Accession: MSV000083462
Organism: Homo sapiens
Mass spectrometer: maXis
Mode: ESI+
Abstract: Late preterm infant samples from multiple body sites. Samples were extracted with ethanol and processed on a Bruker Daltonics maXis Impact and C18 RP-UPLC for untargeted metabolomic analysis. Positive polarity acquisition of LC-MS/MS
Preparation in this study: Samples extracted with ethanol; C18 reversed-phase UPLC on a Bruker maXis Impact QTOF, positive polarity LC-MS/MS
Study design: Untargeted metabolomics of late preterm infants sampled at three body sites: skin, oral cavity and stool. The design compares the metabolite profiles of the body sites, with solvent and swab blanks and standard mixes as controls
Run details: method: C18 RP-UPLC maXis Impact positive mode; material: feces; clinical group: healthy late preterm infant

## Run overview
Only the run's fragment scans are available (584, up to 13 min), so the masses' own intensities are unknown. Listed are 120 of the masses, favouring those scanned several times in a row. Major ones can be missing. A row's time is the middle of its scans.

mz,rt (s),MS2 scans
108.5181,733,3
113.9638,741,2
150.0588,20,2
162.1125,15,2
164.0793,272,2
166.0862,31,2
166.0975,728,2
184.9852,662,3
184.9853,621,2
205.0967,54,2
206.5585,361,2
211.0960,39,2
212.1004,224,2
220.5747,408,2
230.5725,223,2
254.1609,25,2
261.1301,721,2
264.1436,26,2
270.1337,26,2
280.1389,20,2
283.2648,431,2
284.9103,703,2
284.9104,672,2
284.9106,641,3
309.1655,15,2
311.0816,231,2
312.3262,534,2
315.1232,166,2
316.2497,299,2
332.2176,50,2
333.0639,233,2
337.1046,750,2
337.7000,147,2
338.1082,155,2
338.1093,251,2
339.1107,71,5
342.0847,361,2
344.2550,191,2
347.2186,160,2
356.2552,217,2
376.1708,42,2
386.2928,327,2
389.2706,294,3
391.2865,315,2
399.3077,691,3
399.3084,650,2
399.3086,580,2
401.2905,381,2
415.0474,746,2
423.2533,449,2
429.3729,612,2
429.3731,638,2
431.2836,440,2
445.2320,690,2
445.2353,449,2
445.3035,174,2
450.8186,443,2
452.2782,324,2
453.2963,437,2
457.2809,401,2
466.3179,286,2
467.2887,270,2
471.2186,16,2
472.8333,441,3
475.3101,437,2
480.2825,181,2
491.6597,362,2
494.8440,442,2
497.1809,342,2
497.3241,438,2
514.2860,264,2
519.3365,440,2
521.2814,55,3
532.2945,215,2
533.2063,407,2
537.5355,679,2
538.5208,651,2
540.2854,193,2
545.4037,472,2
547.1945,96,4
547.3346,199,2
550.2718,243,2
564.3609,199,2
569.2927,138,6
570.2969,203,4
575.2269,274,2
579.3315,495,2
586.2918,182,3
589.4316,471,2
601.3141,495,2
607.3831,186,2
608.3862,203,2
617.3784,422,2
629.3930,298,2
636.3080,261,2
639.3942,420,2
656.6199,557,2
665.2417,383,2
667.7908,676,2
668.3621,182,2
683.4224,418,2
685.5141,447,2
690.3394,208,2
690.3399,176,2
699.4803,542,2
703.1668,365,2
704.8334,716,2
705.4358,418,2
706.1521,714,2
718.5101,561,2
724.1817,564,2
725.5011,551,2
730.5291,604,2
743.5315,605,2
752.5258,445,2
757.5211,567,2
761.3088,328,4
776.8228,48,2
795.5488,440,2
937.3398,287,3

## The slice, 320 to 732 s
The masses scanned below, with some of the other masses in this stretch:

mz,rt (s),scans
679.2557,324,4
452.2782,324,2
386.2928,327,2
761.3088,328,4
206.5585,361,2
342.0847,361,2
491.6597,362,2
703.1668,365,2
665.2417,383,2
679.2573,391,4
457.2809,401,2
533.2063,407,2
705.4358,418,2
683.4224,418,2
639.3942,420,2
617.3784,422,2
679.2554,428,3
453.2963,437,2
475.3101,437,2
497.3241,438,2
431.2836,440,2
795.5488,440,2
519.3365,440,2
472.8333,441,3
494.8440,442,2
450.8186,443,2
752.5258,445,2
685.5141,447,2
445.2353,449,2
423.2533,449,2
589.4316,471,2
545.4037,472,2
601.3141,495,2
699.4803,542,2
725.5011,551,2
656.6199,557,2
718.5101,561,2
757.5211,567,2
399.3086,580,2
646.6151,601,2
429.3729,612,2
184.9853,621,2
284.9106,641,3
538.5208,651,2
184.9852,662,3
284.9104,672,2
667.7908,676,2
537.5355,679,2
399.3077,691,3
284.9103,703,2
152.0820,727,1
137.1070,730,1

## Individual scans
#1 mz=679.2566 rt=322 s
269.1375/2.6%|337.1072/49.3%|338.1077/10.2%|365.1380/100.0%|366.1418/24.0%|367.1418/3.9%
Tentative formulas, best first: C33H43O15+, score 0.17; C40H39O10+, score 0.11; C28H43N2O17+, score 0.10.

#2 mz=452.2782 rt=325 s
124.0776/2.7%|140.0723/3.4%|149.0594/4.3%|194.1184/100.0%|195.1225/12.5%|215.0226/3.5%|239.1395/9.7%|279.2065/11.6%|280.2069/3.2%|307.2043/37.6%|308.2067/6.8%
Tentative formulas, best first: C21H43NO7P+, score 0.43; C23H38N3O6+, score 0.14.

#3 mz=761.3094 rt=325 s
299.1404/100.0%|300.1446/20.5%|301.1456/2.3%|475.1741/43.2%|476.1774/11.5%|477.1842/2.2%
Tentatively Bilirubin glucuronide, C=CC1=C(C)C(=Cc2[nH]c(Cc3[nH]c(C=C4NC(=O)C(C)=C4C=C)c(C)c3CCC(=O)O)c(CCC(=O)OC3OC(C(=O)O)C(O)C(O)C3O)c2C)NC1=O or a related isomer (C39H44N4O12, [M+H]+).
Chance of each structure for C39H44N4O12 [M+H]+:
Bilirubin glucuronide, C=CC1=C(C)C(=Cc2[nH]c(Cc3[nH]c(C=C4NC(=O)C(C)=C4C=C)c(C)c3CCC(=O)O)c(CCC(=O)OC3OC(C(=O)O)C(O)C(O)C3O)c2C)NC1=O (23%)
mono(glucosyluronic acid)bilirubin, C=CC1=C(C)C(=Cc2[nH]c(Cc3[nH]c(C=C4NC(=O)C(C)=C4C=C)c(C)c3CCC(=O)OC3OC(C(=O)O)C(O)C(O)C3O)c(CCC(=O)O)c2C)NC1=O (21%)
C=CC1=C(C)C(=Cc2[nH]c(Cc3[nH]c(C=C4NC(=O)C(C)=C4C=C)c(C)c3CCC(=O)O)c(CCC(=O)OC3C(O)C(O)OC(C(=O)O)C3O)c2C)NC1=O (3%)
C=CC1=C(C)C(=Cc2[nH]c(Cc3[nH]c(C=C4NC(=O)C(C)=C4C=C)c(C)c3CCC(=O)O)c(CCC(=O)OC3C(O)OC(C(=O)O)C(O)C3O)c2C)NC1=O (3%)
other (50%)
Annotated peaks:
299.1404 C17H19N2O3+

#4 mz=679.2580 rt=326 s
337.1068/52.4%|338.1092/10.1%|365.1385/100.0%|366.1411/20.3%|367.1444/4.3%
Tentative formulas, best first: C31H44NaO15+, score 0.11; C28H43N2O17+, score 0.08.

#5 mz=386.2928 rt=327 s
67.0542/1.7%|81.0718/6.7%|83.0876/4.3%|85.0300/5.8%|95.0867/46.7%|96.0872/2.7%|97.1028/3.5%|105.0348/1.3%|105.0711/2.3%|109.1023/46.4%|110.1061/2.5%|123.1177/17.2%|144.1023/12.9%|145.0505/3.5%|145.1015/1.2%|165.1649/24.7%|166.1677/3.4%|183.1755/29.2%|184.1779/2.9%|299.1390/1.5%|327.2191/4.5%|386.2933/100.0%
Likely formula C21H39NO5 ([M+H]+, ion C21H40NO5+).
Annotated peaks:
386.2933 C21H40NO5+ precursor
327.2191 C18H31O5+ (loss of C3H9N)
183.1755 C12H23O+
165.1649 C12H21+
145.0505 C6H9O4+
144.1023 C7H14NO2+
123.1177 C9H15+
109.1023 C8H13+
105.0711 C8H9+
97.1028 C7H13+
95.0867 C7H11+
85.0300 C4H5O2+
83.0876 C6H11+
81.0718 C6H9+

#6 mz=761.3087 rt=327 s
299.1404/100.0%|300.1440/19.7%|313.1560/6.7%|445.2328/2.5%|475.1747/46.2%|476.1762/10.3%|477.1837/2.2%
Tentatively Bilirubin glucuronide, C=CC1=C(C)C(=Cc2[nH]c(Cc3[nH]c(C=C4NC(=O)C(C)=C4C=C)c(C)c3CCC(=O)O)c(CCC(=O)OC3OC(C(=O)O)C(O)C(O)C3O)c2C)NC1=O or a related isomer (C39H44N4O12, [M+H]+). Class: Tetrapyrroles and derivatives.
Chance of each structure for C39H44N4O12 [M+H]+:
Bilirubin glucuronide, C=CC1=C(C)C(=Cc2[nH]c(Cc3[nH]c(C=C4NC(=O)C(C)=C4C=C)c(C)c3CCC(=O)O)c(CCC(=O)OC3OC(C(=O)O)C(O)C(O)C3O)c2C)NC1=O (23%)
mono(glucosyluronic acid)bilirubin, C=CC1=C(C)C(=Cc2[nH]c(Cc3[nH]c(C=C4NC(=O)C(C)=C4C=C)c(C)c3CCC(=O)OC3OC(C(=O)O)C(O)C(O)C3O)c(CCC(=O)O)c2C)NC1=O (21%)
C=CC1=C(C)C(=Cc2[nH]c(Cc3[nH]c(C=C4NC(=O)C(C)=C4C=C)c(C)c3CCC(=O)O)c(CCC(=O)OC3C(O)C(O)OC(C(=O)O)C3O)c2C)NC1=O (3%)
C=CC1=C(C)C(=Cc2[nH]c(Cc3[nH]c(C=C4NC(=O)C(C)=C4C=C)c(C)c3CCC(=O)O)c(CCC(=O)OC3C(O)OC(C(=O)O)C(O)C3O)c2C)NC1=O (3%)
other (50%)
Annotated peaks:
313.1560 C18H21N2O3+
299.1404 C17H19N2O3+

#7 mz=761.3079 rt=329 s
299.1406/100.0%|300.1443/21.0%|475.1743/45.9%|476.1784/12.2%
Tentatively Bilirubin glucuronide, C=CC1=C(C)C(=Cc2[nH]c(Cc3[nH]c(C=C4NC(=O)C(C)=C4C=C)c(C)c3CCC(=O)O)c(CCC(=O)OC3OC(C(=O)O)C(O)C(O)C3O)c2C)NC1=O or a related isomer (C39H44N4O12, [M+H]+). Class: Tetrapyrroles and derivatives.
Chance of each structure for C39H44N4O12 [M+H]+:
Bilirubin glucuronide, C=CC1=C(C)C(=Cc2[nH]c(Cc3[nH]c(C=C4NC(=O)C(C)=C4C=C)c(C)c3CCC(=O)O)c(CCC(=O)OC3OC(C(=O)O)C(O)C(O)C3O)c2C)NC1=O (23%)
mono(glucosyluronic acid)bilirubin, C=CC1=C(C)C(=Cc2[nH]c(Cc3[nH]c(C=C4NC(=O)C(C)=C4C=C)c(C)c3CCC(=O)OC3OC(C(=O)O)C(O)C(O)C3O)c(CCC(=O)O)c2C)NC1=O (21%)
C=CC1=C(C)C(=Cc2[nH]c(Cc3[nH]c(C=C4NC(=O)C(C)=C4C=C)c(C)c3CCC(=O)O)c(CCC(=O)OC3C(O)C(O)OC(C(=O)O)C3O)c2C)NC1=O (3%)
C=CC1=C(C)C(=Cc2[nH]c(Cc3[nH]c(C=C4NC(=O)C(C)=C4C=C)c(C)c3CCC(=O)O)c(CCC(=O)OC3C(O)OC(C(=O)O)C(O)C3O)c2C)NC1=O (3%)
other (50%)

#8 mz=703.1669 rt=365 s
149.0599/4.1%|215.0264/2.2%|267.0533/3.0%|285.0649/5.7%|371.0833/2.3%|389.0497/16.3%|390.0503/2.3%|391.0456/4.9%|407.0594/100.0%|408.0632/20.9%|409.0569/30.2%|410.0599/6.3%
Tentative formulas, best first: C29H36O18P+, score 0.21.

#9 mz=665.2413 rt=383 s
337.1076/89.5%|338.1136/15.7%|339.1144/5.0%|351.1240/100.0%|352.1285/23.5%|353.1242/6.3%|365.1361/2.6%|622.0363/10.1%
Tentative formulas, best first: C32H41O15+, score 0.16; C39H37O10+, score 0.09.

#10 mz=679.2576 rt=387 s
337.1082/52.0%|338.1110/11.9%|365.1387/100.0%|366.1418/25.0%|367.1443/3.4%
Best ion formula, uncertain: C38H40NaO10+. This ion alone may not settle the call.

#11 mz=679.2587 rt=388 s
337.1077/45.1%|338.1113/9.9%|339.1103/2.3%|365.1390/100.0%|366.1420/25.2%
Best ion formula, uncertain: C38H40NaO10+. This ion alone may not settle the call.

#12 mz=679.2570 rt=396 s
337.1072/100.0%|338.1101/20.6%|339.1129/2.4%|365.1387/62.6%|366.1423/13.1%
Best ion formula, uncertain: C38H40NaO10+. This ion alone may not settle the call.

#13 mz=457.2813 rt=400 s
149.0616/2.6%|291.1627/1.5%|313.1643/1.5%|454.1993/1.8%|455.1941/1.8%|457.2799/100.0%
Best ion formula, uncertain: C22H42NaO8+. This scan alone may not settle the call.

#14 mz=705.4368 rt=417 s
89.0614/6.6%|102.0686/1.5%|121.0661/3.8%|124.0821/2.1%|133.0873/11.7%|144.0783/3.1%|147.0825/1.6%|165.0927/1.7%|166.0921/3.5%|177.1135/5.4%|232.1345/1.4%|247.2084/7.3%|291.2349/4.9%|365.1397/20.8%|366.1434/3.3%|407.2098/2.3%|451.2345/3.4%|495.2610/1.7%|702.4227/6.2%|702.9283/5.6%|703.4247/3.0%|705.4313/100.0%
Small ions: 89.0614 C4H9O2+. Often a marker: 89.0614 (polyethylene glycol unit); isomers are possible.

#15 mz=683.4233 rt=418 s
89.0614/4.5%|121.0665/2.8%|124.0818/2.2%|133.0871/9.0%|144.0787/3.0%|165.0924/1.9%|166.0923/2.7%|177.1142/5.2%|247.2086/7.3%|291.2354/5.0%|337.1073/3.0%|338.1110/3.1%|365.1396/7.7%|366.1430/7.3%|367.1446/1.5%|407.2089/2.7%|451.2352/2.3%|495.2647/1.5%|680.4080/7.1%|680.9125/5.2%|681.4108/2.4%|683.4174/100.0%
Small ions: 89.0614 C4H9O2+. Often a marker: 89.0614 (polyethylene glycol unit); isomers are possible.

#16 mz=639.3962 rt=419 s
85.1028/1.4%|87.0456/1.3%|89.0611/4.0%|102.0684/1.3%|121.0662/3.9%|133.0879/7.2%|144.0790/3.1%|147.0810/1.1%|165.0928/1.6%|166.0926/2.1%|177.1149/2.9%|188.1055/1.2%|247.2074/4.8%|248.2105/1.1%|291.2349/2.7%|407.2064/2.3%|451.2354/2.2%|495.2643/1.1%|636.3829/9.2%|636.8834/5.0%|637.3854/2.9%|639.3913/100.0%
Small ions: 89.0611 C4H9O2+, 87.0456 C4H7O2+, 85.1028 C6H13+. Often a marker: 89.0611 (polyethylene glycol unit); isomers are possible.

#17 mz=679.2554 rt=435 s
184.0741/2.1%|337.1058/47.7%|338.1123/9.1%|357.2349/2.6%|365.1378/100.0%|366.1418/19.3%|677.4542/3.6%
Tentative formulas, best first: C40H39O10+, score 0.18.

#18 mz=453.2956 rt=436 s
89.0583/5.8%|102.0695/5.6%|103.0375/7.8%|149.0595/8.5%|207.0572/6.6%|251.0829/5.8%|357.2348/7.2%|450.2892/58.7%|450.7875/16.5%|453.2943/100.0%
Best ion formula, uncertain: C27H42NaO4+. This ion alone may not settle the call.

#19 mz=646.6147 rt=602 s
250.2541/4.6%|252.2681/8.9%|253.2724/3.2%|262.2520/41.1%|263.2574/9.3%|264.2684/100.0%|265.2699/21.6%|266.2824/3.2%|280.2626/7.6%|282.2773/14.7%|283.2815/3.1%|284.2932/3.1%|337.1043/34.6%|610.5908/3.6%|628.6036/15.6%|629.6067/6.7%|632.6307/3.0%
[M+H]+ of Cer 42:3;O2, C42H79NO3 (rule-based lipid annotation).
Annotated peaks:
628.6036 C42H78NO2+ (loss of H2O)
282.2773 C18H36NO+
280.2626 C18H34NO+
264.2684 C18H34N+
262.2520 C18H32N+
252.2681 C17H34N+
250.2541 C17H32N+

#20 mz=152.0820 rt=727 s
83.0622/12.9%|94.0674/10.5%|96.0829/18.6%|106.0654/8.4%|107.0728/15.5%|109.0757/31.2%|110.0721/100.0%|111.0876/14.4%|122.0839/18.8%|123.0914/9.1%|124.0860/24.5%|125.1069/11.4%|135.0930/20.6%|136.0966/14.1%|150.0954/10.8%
Likely formula C7H9N3O ([M+H]+, ion C7H10N3O+).
Chance of each structure for C7H11N3O2 [M+H-H2O]+:
1-Methyl-L-histidine, Cn1cnc(CC(N)C(=O)O)c1 (17%)
other (83%)
Annotated peaks:
124.0860 C6H10N3+ (loss of CO)
110.0721 C5H8N3+ (loss of C2H2O)
109.0757 C6H9N2+ (loss of HNCO)
96.0829 C6H10N+ (loss of CN2O)
94.0674 C6H8N+ (loss of CH2N2O)
83.0622 C4H7N2+ (loss of C3H3NO)

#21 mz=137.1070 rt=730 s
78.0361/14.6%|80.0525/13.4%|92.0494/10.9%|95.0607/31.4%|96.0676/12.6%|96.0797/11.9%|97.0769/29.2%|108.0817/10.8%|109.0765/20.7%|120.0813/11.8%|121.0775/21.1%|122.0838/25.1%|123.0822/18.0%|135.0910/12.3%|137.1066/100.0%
Composition C8H13N2+; not identified further.
Annotated peaks:
137.1066 C8H13N2+ precursor
121.0775 C7H9N2+ (loss of CH4)
120.0813 C8H10N+ (loss of NH3)
109.0765 C6H9N2+ (loss of C2H4)
108.0817 C7H10N+ (loss of CH3N)
97.0769 C5H9N2+ (loss of C3H4)
96.0797 C6H10N+ (loss of C2H3N)
95.0607 C5H7N2+ (loss of C3H6)
92.0494 C6H6N+ (loss of C2H7N)

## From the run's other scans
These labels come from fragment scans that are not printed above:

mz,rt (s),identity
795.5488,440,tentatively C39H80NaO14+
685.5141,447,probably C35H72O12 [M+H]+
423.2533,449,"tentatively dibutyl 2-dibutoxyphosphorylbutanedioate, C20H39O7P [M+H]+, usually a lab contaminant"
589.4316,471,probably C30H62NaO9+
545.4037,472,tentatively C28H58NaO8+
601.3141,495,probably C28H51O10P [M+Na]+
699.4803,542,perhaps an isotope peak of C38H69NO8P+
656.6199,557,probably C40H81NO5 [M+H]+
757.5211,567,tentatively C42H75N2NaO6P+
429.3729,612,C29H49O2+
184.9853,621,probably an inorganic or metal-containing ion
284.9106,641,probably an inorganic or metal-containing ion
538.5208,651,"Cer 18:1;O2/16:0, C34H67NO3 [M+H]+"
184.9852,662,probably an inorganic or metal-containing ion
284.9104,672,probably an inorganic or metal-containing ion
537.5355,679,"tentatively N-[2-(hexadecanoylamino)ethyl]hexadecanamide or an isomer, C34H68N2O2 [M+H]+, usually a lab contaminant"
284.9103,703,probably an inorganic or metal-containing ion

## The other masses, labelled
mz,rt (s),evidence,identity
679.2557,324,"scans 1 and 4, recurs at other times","unassigned (perhaps background, or a peak's tail)"
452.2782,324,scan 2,unassigned
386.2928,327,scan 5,probably C21H39NO5 [M+H]+
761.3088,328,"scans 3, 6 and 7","tentatively Bilirubin glucuronide or an isomer, C39H44N4O12 [M+H]+"
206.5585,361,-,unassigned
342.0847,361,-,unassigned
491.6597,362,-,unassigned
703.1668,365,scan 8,unassigned
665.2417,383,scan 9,unassigned
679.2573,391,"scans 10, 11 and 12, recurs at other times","tentatively C38H40NaO10+ (perhaps background, or a peak's tail)"
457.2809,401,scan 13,tentatively C22H42NaO8+
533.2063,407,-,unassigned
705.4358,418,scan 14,unassigned
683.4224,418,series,"probably an ethoxylated polymer, in a series with steps of C2H4O"
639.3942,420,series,"probably an ethoxylated polymer, in a series with steps of C2H4O"
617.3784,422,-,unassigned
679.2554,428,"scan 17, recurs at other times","unassigned (perhaps background, or a peak's tail)"
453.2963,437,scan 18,"tentatively C27H42NaO4+, in a PEG-type series, so probably a contaminant"
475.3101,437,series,"probably an ethoxylated polymer, in a series with steps of C2H4O"
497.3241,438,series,"probably an ethoxylated polymer, in a series with steps of C2H4O"
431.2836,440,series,"probably an ethoxylated polymer, in a series with steps of C2H4O"
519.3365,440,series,"probably an ethoxylated polymer, in a series with steps of C2H4O"
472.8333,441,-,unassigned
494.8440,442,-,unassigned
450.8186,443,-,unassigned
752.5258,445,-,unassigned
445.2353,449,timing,"probably [M+Na]+ of the molecule that gives 423.2533 (tentatively dibutyl 2-dibutoxyphosphorylbutanedioate), usually a lab contaminant"
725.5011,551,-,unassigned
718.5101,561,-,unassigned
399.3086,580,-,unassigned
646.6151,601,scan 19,"Cer 42:3;O2, C42H79NO3 [M+H]+"
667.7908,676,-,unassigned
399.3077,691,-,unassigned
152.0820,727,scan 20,probably C7H9N3O [M+H]+
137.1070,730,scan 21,C8H13N2+

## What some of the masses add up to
- At 449 s, 2 masses probably come from one molecule, tentatively dibutyl 2-dibutoxyphosphorylbutanedioate (C20H39O7P), usually a lab contaminant: 423.2533 [M+H]+ and 445.2353 [M+Na]+.